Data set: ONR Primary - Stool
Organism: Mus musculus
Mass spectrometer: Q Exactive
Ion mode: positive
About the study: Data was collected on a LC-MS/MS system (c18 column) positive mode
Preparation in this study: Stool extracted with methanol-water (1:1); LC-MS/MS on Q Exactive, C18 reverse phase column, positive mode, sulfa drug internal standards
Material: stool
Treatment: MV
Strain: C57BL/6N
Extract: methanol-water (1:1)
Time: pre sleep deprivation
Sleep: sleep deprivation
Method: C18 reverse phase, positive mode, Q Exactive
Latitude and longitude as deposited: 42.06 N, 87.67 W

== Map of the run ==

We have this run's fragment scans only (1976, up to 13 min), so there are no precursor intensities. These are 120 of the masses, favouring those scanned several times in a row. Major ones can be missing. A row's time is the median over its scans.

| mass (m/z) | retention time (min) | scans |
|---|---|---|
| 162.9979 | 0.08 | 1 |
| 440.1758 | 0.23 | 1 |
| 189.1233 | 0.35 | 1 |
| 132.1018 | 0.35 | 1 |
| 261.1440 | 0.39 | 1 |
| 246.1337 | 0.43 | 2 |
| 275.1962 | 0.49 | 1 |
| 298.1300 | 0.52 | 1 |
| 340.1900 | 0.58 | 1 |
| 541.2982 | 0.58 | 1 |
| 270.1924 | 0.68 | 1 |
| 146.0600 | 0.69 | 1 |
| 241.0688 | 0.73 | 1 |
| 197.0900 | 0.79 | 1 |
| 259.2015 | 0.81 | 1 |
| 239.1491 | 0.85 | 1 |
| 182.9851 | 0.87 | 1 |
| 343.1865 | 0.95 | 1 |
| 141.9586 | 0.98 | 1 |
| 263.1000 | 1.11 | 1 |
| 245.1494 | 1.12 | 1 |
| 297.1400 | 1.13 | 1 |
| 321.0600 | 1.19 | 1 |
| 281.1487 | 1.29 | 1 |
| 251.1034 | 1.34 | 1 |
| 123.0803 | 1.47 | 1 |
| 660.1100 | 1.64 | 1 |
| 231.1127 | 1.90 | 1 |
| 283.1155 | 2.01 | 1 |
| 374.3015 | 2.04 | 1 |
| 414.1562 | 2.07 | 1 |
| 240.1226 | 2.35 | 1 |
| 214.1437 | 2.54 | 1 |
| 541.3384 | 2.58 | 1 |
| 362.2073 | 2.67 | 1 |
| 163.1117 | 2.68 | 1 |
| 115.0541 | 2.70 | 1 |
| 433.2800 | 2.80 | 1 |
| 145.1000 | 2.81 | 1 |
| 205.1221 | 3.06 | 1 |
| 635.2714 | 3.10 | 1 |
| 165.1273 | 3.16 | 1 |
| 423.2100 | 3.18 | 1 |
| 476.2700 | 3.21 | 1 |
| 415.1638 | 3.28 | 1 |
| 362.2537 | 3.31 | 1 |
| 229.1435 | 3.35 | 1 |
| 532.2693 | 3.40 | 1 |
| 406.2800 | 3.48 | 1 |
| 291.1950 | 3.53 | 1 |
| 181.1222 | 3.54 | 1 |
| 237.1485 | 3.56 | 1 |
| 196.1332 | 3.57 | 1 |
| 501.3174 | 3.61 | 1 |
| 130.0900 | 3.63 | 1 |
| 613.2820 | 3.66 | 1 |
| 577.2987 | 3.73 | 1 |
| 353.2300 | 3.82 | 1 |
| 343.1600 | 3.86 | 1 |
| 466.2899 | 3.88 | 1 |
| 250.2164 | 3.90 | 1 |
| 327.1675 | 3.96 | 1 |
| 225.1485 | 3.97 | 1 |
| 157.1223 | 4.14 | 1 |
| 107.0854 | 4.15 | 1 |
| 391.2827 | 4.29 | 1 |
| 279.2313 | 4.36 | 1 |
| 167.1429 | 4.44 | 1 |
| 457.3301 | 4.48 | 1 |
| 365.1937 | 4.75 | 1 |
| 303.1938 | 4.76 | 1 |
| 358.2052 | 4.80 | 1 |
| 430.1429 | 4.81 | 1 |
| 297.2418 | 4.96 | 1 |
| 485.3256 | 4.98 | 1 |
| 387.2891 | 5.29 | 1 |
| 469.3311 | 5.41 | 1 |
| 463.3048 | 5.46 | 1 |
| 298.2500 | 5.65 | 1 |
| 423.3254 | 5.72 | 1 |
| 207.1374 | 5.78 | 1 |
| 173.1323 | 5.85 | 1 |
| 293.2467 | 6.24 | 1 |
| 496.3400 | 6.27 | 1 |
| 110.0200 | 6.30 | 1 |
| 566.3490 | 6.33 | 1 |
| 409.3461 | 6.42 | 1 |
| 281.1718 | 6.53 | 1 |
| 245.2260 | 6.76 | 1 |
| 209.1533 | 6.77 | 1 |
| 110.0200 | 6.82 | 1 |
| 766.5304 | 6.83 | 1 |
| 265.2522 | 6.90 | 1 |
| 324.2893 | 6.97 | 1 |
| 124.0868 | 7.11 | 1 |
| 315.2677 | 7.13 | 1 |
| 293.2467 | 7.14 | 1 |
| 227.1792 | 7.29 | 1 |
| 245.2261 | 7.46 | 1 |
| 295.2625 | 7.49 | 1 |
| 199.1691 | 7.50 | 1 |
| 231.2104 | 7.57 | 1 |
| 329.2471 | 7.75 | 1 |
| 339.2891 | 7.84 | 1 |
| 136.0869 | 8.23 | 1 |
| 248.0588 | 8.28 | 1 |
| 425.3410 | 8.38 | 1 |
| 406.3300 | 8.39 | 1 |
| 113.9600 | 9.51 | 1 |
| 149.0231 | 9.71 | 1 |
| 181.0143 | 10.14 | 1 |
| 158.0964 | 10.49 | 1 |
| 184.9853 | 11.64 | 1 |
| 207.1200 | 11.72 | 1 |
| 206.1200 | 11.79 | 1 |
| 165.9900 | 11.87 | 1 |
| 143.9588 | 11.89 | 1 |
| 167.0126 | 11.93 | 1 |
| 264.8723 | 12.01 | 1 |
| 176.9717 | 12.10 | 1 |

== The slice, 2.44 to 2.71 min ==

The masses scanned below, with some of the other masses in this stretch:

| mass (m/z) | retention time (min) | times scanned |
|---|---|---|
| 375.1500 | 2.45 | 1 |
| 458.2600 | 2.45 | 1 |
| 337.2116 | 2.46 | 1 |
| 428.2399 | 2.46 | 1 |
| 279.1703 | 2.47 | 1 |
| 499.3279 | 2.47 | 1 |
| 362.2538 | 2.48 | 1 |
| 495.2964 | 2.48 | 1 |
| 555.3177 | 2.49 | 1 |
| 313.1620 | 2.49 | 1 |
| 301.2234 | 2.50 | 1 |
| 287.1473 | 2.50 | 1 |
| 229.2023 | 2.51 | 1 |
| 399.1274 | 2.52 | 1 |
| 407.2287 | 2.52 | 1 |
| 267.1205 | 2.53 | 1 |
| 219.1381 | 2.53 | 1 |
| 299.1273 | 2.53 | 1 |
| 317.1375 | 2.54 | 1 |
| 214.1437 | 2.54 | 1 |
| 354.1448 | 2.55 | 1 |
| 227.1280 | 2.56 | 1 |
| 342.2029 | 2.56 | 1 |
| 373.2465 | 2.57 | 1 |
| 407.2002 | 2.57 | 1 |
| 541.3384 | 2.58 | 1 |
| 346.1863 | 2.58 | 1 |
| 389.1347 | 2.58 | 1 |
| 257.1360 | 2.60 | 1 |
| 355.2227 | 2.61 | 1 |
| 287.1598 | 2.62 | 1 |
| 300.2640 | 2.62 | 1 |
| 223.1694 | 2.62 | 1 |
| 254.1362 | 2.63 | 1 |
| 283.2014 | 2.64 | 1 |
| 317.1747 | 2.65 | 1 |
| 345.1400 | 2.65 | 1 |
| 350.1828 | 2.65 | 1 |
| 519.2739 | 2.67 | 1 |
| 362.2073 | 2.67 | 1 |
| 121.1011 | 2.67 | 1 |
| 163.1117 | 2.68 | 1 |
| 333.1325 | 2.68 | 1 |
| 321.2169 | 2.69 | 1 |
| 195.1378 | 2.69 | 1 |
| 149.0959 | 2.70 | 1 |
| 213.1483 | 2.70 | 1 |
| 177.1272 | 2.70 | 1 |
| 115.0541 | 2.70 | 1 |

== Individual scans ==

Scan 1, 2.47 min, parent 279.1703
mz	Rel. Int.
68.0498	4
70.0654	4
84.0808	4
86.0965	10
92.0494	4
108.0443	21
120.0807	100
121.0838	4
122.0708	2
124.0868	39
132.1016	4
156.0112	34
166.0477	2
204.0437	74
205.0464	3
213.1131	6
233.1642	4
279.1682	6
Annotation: C15H23N2O3+; most likely C15H22N2O3 as [M+H]+. No structure assigned.

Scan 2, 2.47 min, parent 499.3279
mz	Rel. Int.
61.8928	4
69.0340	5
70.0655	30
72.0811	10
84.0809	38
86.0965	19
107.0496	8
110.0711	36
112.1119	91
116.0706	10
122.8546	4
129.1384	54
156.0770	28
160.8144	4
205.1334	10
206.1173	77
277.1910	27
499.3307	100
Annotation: [M+H]+ of C28H42N4O4; a weak lead is O=C(CCc1ccccc1O)NCCCNCCCCNCCCNC(=O)CCc1ccccc1O or something close to it.
Structure candidates for C28H42N4O4 [M+H]+, most likely first:
- O=C(CCc1ccccc1O)NCCCNCCCCNCCCNC(=O)CCc1ccccc1O: 17%
- NCCCNCCCCN(CCCNC(=O)CCc1ccc(O)cc1)C(=O)CCc1ccc(O)cc1 (in silico): 7%
- O=C(CCc1ccc(O)cc1)NCCCNCCCCNCCCNC(=O)CCc1ccc(O)cc1: 4%
- something else: 72%
Annotated peaks:
- 499.3307 = precursor
- 277.1910 = C16H25N2O2+
- 206.1173 = C12H16NO2+
- 205.1334 = C12H17N2O+
- 156.0770 = C6H10N3O2+
- 129.1384 = C7H17N2+
- 116.0706 = C5H10NO2+
- 112.1119 = C7H14N+
- 110.0711 = C5H8N3+
- 107.0496 = C7H7O+
- 86.0965 = C5H12N+
- 84.0809 = C5H10N+
- 72.0811 = C4H10N+
- 70.0655 = C4H8N+
- 69.0340 = C4H5O+

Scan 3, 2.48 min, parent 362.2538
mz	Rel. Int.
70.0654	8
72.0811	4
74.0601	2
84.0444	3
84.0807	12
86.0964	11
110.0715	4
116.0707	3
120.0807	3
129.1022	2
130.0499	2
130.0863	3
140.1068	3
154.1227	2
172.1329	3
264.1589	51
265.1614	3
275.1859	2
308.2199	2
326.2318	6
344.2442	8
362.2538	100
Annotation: Ion formula probably C18H36NO6+. This spectrum alone may not be enough to confirm it.
Annotated peaks:
- 362.2538 = precursor
- 344.2442 = C18H34NO5+ loss of H2O
- 326.2318 = C18H32NO4+ loss of 2 H2O
- 275.1859 = C14H27O5+ loss of C4H9NO
- 264.1589 = C15H22NO3+
- 172.1329 = C9H18NO2+
- 154.1227 = C9H16NO+

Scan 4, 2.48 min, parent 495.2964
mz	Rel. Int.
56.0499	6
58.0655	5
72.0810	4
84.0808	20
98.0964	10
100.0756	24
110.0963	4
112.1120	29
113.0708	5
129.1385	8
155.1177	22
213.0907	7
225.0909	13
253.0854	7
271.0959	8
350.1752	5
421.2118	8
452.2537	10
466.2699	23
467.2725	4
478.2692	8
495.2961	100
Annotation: C28H39N4O4+; most likely C28H38N4O4 as [M+H]+. No structure assigned.
Structure candidates for C28H38N4O4 [M+H]+, most likely first:
- O=C1CC2NCCCNCCCCN(CCCN1)C(=O)CCc1ccc(O)c(c1)Oc1ccc2cc1 (in silico): 18%
- something else: 82%
Annotated peaks:
- 495.2961 = precursor
- 478.2692 = C28H36N3O4+ loss of NH3
- 466.2699 = C27H36N3O4+ loss of CH3N
- 452.2537 = C26H34N3O4+ loss of C2H5N
- 421.2118 = C25H29N2O4+ loss of C3H10N2
- 350.1752 = C22H24NO3+
- 271.0959 = C16H15O4+
- 253.0854 = C16H13O3+
- 225.0909 = C15H13O2+
- 213.0907 = C14H13O2+
- 155.1177 = C8H15N2O+
- 129.1385 = C7H17N2+
- 113.0708 = C5H9N2O+
- 112.1120 = C7H14N+
- 110.0963 = C7H12N+
- 100.0756 = C5H10NO+
- 98.0964 = C6H12N+
- 84.0808 = C5H10N+
- 72.0810 = C4H10N+
- 58.0655 = C3H8N+
- 56.0499 = C3H6N+

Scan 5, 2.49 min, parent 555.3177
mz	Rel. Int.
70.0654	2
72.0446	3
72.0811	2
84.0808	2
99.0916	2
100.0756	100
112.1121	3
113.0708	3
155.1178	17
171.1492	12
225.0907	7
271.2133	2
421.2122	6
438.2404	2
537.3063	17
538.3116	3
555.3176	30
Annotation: Ion formula probably C30H43N4O6+. This scan alone may not settle the call.
Annotated peaks:
- 555.3176 = precursor
- 537.3063 = C30H41N4O5+ loss of H2O
- 421.2122 = C25H29N2O4+
- 225.0907 = C15H13O2+
- 171.1492 = C9H19N2O+
- 155.1178 = C8H15N2O+
- 100.0756 = C5H10NO+

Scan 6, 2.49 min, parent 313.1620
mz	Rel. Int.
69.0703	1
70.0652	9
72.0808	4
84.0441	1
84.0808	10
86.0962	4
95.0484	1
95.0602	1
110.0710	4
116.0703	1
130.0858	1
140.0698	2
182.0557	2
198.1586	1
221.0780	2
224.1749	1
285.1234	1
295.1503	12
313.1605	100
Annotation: Formula candidates: C12H21N6O4+, score 0.71. If right, neutral C12H20N6O4, [M+H]+. If C12H21N6O4+: fragment formulas: 295.1503 C12H19N6O3+, 182.0557 C7H8N3O3+, 140.0698 C7H10NO2+, 130.0858 C6H12NO2+, 116.0703 C5H10NO2+, 110.0710 C5H8N3+, 95.0602 C5H7N2+, 95.0484 C6H7O+, 86.0962 C5H12N+, 84.0808 C5H10N+, 84.0441 C4H6NO+, 72.0808 C4H10N+, 70.0652 C4H8N+, 69.0703 C5H9+. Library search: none.

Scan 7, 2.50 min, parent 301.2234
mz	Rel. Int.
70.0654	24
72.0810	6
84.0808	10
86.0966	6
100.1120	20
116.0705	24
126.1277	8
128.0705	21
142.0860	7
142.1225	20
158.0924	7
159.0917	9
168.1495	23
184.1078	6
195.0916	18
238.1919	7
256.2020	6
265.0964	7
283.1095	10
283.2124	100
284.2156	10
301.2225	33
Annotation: Mass differences fit H2O to 283.2124. Formula candidates: C14H29N4O3+, score 0.90. If right, neutral C14H28N4O3, [M+H]+. If C14H29N4O3+: fragment formulas: 283.2124 C14H27N4O2+, 256.2020 C13H26N3O2+, 238.1919 C13H24N3O+, 184.1078 C8H14N3O2+, 168.1495 C9H18N3+, 159.0917 C10H11N2+, 158.0924 C6H12N3O2+, 142.1225 C8H16NO+, 142.0860 C7H12NO2+, 128.0705 C6H10NO2+, 126.1277 C8H16N+, 116.0705 C5H10NO2+, 100.1120 C6H14N+, 86.0966 C5H12N+, 84.0808 C5H10N+, 72.0810 C4H10N+, 70.0654 C4H8N+. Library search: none.

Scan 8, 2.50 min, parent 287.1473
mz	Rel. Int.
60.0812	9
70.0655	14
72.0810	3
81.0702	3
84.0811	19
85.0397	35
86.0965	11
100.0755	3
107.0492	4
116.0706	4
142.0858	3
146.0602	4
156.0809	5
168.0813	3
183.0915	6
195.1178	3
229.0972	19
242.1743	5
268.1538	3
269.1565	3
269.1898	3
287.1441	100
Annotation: Fragments with one fitting formula: 116.0706 C5H10NO2+, 107.0492 C7H7O+, 100.0755 C5H10NO+, 86.0965 C5H12N+, 85.0397 C3H5N2O+, 84.0811 C5H10N+, 81.0702 C6H9+, 72.0810 C4H10N+, 70.0655 C4H8N+, 60.0812 C3H10N+. Commonly read as 86.0965 (leucine or isoleucine immonium), 84.0811 (lysine or pipecolate immonium), 70.0655 (proline immonium), though other structures fit. Formula: undetermined. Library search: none.

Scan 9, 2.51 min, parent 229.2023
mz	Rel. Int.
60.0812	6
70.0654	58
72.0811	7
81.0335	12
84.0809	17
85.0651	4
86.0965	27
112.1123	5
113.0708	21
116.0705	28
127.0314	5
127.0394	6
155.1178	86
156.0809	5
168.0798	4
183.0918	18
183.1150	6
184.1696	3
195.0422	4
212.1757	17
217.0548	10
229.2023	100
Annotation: C11H25N4O+; most likely C11H24N4O as [M+H]+. No structure assigned. This scan alone may not settle the call.
Structure candidates for C11H24N4O [M+H]+, most likely first:
- NCCCNCCCCN1CCCNC1=O (in silico): 14%
- N-(3-aminopropyl)-N'-(3-isocyanatopropyl)butane-1,4-diamine, NCCCNCCCCNCCCN=C=O: 3%
- something else: 83%
Annotated peaks:
- 229.2023 = precursor
- 212.1757 = C11H22N3O+ loss of NH3
- 155.1178 = C8H15N2O+ loss of C3H10N2
- 113.0708 = C5H9N2O+
- 112.1123 = C7H14N+
- 86.0965 = C5H12N+
- 85.0651 = C5H9O+
- 84.0809 = C5H10N+
- 81.0335 = C5H5O+
- 72.0811 = C4H10N+
- 70.0654 = C4H8N+
- 60.0812 = C3H10N+

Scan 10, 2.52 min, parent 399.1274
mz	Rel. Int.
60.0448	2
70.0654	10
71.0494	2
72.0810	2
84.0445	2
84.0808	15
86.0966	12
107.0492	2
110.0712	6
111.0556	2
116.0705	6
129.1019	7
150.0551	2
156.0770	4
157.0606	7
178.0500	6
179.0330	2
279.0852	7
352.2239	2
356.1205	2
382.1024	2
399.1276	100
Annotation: Tentatively Riboflavin, Cc1cc2nc3c(=O)[nH]c(=O)nc-3n(CC(O)C(O)C(O)CO)c2cc1C (C17H20N4O6, [M+Na]+).
Structure candidates for C17H20N4O6 [M+Na]+, most likely first:
- Riboflavin, Cc1cc2nc3c(=O)[nH]c(=O)nc-3n(CC(O)C(O)C(O)CO)c2cc1C: 69%
- something else: 31%
Annotated peaks:
- 399.1276 = precursor
- 382.1024 = C17H17N3NaO6+ loss of NH3
- 356.1205 = C16H19N3NaO5+ loss of HNCO
- 178.0500 = C9H8NO3+
- 157.0606 = C6H9N2O3+
- 156.0770 = C6H10N3O2+
- 150.0551 = C8H8NO2+
- 129.1019 = C6H13N2O+
- 116.0705 = C5H10NO2+
- 111.0556 = C5H7N2O+
- 110.0712 = C5H8N3+
- 107.0492 = C7H7O+
- 86.0966 = C5H12N+
- 84.0808 = C5H10N+
- 84.0445 = C4H6NO+
- 72.0810 = C4H10N+
- 71.0494 = C4H7O+
- 70.0654 = C4H8N+
- 60.0448 = C2H6NO+

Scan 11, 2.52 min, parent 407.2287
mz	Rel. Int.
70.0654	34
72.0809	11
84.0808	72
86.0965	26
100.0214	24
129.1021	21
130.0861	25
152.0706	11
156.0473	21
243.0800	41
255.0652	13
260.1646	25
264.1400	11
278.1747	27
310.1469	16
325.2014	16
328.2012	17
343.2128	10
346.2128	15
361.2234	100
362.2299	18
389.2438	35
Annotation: Mass differences fit CH2O2 to 361.2234, CH2O2 + H2O to 343.2128. Fragments with one fitting formula: 152.0706 C8H10NO2+, 130.0861 C6H12NO2+, 129.1021 C6H13N2O+, 86.0965 C5H12N+, 84.0808 C5H10N+, 72.0809 C4H10N+, 70.0654 C4H8N+. Commonly read as 86.0965 (leucine or isoleucine immonium), 84.0808 (lysine or pipecolate immonium), 70.0654 (proline immonium), though other structures fit. Formula candidates: C20H31N4O5+, score 0.41. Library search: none.

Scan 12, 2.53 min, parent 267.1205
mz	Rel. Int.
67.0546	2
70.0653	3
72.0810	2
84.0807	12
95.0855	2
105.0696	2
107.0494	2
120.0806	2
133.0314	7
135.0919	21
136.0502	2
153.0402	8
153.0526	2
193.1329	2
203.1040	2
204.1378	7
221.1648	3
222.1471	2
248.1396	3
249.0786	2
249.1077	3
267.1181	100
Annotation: Fragments with one fitting formula: 135.0919 C8H11N2+, 120.0806 C8H10N+, 105.0696 C8H9+, 95.0855 C7H11+, 84.0807 C5H10N+, 72.0810 C4H10N+, 70.0653 C4H8N+, 67.0546 C5H7+. Commonly read as 84.0807 (lysine or pipecolate immonium), 70.0653 (proline immonium), though other structures fit. Formula candidates: C10H15N6O3+, score 0.32. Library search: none.

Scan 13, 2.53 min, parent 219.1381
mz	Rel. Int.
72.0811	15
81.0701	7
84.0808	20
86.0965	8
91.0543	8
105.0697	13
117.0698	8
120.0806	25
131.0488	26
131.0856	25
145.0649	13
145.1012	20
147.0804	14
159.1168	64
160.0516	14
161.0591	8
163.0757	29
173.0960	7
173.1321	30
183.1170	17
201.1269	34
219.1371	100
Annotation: Mass differences fit H2O to 201.1269, CH2O2 to 173.1321, C4H8 to 163.0757, C2H4O2 to 159.1168. Fragments with one fitting formula: 173.1321 C13H17+, 159.1168 C12H15+, 145.1012 C11H13+, 131.0856 C10H11+, 117.0698 C9H9+, 105.0697 C8H9+, 91.0543 C7H7+, 86.0965 C5H12N+, 84.0808 C5H10N+, 81.0701 C6H9+, 72.0811 C4H10N+. Commonly read as 84.0808 (lysine or pipecolate immonium), though other structures fit. Formula: undetermined. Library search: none.

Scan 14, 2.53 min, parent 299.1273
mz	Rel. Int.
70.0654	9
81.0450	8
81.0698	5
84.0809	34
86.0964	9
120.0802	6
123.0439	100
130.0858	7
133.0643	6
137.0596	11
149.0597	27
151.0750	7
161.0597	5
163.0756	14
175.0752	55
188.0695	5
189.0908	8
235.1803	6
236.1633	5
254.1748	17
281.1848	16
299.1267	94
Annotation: Fragments with one fitting formula: 123.0439 C7H7O2+, 120.0802 C8H10N+, 86.0964 C5H12N+, 84.0809 C5H10N+, 81.0450 C4H5N2+, 70.0654 C4H8N+. Commonly read as 84.0809 (lysine or pipecolate immonium), though other structures fit. Formula: undetermined. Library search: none.

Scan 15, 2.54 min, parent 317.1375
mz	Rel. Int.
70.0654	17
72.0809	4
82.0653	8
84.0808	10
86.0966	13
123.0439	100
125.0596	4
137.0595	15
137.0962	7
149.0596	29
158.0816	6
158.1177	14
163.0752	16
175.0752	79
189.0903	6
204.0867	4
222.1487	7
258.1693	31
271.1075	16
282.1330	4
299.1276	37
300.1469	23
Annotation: Mass differences fit H2O to 299.1276. Fragments with one fitting formula: 158.1177 C8H16NO2+, 158.0816 C7H12NO3+, 137.0962 C9H13O+, 123.0439 C7H7O2+, 86.0966 C5H12N+, 84.0808 C5H10N+, 82.0653 C5H8N+, 70.0654 C4H8N+. Commonly read as 70.0654 (proline immonium), though other structures fit. Formula: undetermined. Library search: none.

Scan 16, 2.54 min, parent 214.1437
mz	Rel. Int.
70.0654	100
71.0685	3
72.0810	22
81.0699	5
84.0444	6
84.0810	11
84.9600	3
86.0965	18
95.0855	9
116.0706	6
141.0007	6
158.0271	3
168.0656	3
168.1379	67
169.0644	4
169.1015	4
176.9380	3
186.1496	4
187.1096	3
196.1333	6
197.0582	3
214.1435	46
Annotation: C11H20NO3+; most likely C11H19NO3 as [M+H]+. No structure assigned.
Annotated peaks:
- 214.1435 = precursor
- 196.1333 = C11H18NO2+ loss of H2O
- 168.1379 = C10H18NO+ loss of CH2O2
- 116.0706 = C5H10NO2+ loss of C6H10O
- 95.0855 = C7H11+
- 86.0965 = C5H12N+
- 84.0810 = C5H10N+
- 84.0444 = C4H6NO+
- 81.0699 = C6H9+
- 72.0810 = C4H10N+
- 70.0654 = C4H8N+

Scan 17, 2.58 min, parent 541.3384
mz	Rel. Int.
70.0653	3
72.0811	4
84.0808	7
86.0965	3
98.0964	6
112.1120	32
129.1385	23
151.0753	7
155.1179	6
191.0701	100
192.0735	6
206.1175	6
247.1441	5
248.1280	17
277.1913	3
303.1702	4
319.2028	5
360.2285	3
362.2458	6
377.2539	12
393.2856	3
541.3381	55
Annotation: C30H45N4O5+; most likely C30H44N4O5 as [M+H]+. No structure assigned.
Annotated peaks:
- 541.3381 = precursor
- 377.2539 = C20H33N4O3+
- 319.2028 = C18H27N2O3+
- 248.1280 = C14H18NO3+
- 247.1441 = C14H19N2O2+
- 206.1175 = C12H16NO2+
- 191.0701 = C11H11O3+
- 155.1179 = C8H15N2O+
- 151.0753 = C9H11O2+
- 129.1385 = C7H17N2+
- 112.1120 = C7H14N+
- 98.0964 = C6H12N+
- 84.0808 = C5H10N+

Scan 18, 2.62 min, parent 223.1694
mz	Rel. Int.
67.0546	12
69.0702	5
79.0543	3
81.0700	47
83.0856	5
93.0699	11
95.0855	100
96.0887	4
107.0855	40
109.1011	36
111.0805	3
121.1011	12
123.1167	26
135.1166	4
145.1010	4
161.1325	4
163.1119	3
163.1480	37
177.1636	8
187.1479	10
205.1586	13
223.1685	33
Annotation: The ion is C14H23O2+.
Annotated peaks:
- 223.1685 = precursor
- 205.1586 = C14H21O+ loss of H2O
- 187.1479 = C14H19+ loss of 2 H2O
- 177.1636 = C13H21+ loss of CH2O2
- 163.1480 = C12H19+ loss of C2H4O2
- 161.1325 = C12H17+ loss of C2H6O2
- 135.1166 = C10H15+ loss of C4H8O2
- 123.1167 = C9H15+
- 121.1011 = C9H13+
- 109.1011 = C8H13+
- 107.0855 = C8H11+
- 95.0855 = C7H11+
- 93.0699 = C7H9+
- 83.0856 = C6H11+
- 81.0700 = C6H9+
- 69.0702 = C5H9+
- 67.0546 = C5H7+

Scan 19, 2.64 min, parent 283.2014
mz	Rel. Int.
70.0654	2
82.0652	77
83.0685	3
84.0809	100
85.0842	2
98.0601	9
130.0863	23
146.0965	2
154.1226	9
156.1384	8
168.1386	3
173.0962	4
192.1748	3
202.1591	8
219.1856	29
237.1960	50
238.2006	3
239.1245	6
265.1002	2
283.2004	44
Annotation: The ion is C15H27N2O3+. Likely class: Carboxylic acids and derivatives.
Annotated peaks:
- 283.2004 = precursor
- 237.1960 = C14H25N2O+ loss of CH2O2
- 219.1856 = C14H23N2+ loss of CH2O2 + H2O
- 202.1591 = C14H20N+
- 156.1384 = C9H18NO+
- 154.1226 = C9H16NO+
- 130.0863 = C6H12NO2+
- 98.0601 = C5H8NO+
- 84.0809 = C5H10N+
- 82.0652 = C5H8N+

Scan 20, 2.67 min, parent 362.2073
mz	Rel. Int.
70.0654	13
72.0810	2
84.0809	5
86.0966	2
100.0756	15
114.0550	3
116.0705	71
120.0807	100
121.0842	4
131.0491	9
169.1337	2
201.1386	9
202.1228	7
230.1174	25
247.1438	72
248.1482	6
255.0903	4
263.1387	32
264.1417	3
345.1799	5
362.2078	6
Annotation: C19H28N3O4+; most likely C19H27N3O4 as [M+H]+. No structure assigned. Likely class: Carboxylic acids and derivatives.
Structure candidates for C19H27N3O4 [M+H]+, most likely first:
- NCCCCC(=O)NC(Cc1ccccc1)C(=O)N1CCCC1C(=O)O (in silico): 17%
- Val-Phe-Pro, CC(C)C(N)C(=O)NC(Cc1ccccc1)C(=O)N1CCCC1C(=O)O: 4%
- something else: 79%
Annotated peaks:
- 362.2078 = precursor
- 345.1799 = C19H25N2O4+ loss of NH3
- 263.1387 = C14H19N2O3+ loss of C5H9NO
- 247.1438 = C14H19N2O2+
- 230.1174 = C14H16NO2+
- 202.1228 = C13H16NO+
- 201.1386 = C13H17N2+
- 131.0491 = C9H7O+
- 120.0807 = C8H10N+
- 116.0705 = C5H10NO2+
- 100.0756 = C5H10NO+
- 84.0809 = C5H10N+
- 70.0654 = C4H8N+

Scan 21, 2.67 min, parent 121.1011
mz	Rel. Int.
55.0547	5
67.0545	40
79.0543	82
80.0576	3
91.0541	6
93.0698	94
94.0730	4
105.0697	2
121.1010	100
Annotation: The ion is C9H13+.
Annotated peaks:
- 121.1010 = precursor
- 93.0698 = C7H9+ loss of C2H4
- 91.0541 = C7H7+ loss of C2H6
- 79.0543 = C6H7+ loss of C3H6
- 67.0545 = C5H7+ loss of C4H6
- 55.0547 = C4H7+ loss of C5H6

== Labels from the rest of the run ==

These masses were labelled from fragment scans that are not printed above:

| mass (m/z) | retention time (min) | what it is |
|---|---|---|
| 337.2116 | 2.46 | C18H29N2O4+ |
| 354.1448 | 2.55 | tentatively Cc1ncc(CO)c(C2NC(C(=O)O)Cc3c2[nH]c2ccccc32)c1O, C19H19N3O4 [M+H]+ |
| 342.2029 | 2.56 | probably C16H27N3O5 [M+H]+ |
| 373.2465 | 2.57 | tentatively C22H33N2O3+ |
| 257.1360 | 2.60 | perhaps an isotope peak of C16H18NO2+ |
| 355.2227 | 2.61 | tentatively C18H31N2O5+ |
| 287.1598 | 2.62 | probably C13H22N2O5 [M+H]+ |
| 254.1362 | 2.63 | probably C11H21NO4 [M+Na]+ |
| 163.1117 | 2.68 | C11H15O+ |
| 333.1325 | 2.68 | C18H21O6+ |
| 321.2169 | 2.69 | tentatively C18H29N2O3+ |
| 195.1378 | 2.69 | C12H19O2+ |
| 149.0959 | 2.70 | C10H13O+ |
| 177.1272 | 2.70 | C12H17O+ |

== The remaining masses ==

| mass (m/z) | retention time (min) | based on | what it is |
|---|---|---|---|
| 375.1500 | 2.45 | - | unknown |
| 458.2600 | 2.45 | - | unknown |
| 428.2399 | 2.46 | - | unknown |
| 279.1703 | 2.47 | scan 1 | probably C15H22N2O3 [M+H]+ |
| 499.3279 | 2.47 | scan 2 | tentatively O=C(CCc1ccccc1O)NCCCNCCCCNCCCNC(=O)CCc1ccccc1O or an isomer, C28H42N4O4 [M+H]+ |
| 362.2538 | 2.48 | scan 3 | tentatively C18H36NO6+ |
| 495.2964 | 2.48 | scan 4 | probably C28H38N4O4 [M+H]+ |
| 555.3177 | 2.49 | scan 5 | tentatively C30H43N4O6+ |
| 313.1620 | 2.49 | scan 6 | unknown |
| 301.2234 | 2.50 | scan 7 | unknown |
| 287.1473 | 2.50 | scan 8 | unknown |
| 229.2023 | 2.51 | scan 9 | probably C11H24N4O [M+H]+ |
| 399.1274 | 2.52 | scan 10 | tentatively Riboflavin, C17H20N4O6 [M+Na]+ |
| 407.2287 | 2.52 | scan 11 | unknown |
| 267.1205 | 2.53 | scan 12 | unknown |
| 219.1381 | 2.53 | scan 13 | unknown |
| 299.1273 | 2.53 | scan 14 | unknown |
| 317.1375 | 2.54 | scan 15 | unknown |
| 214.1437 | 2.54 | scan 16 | probably C11H19NO3 [M+H]+ |
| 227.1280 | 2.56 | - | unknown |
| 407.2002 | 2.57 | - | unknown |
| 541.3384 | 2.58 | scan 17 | probably C30H44N4O5 [M+H]+ |
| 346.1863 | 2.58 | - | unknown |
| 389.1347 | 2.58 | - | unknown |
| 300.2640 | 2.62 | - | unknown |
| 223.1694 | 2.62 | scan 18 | C14H23O2+ |
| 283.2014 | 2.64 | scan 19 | C15H27N2O3+ |
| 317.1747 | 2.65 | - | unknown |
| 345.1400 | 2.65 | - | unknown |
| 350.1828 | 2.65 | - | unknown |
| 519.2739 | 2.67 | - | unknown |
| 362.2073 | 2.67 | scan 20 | probably C19H27N3O4 [M+H]+ |
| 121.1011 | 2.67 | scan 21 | C9H13+ |
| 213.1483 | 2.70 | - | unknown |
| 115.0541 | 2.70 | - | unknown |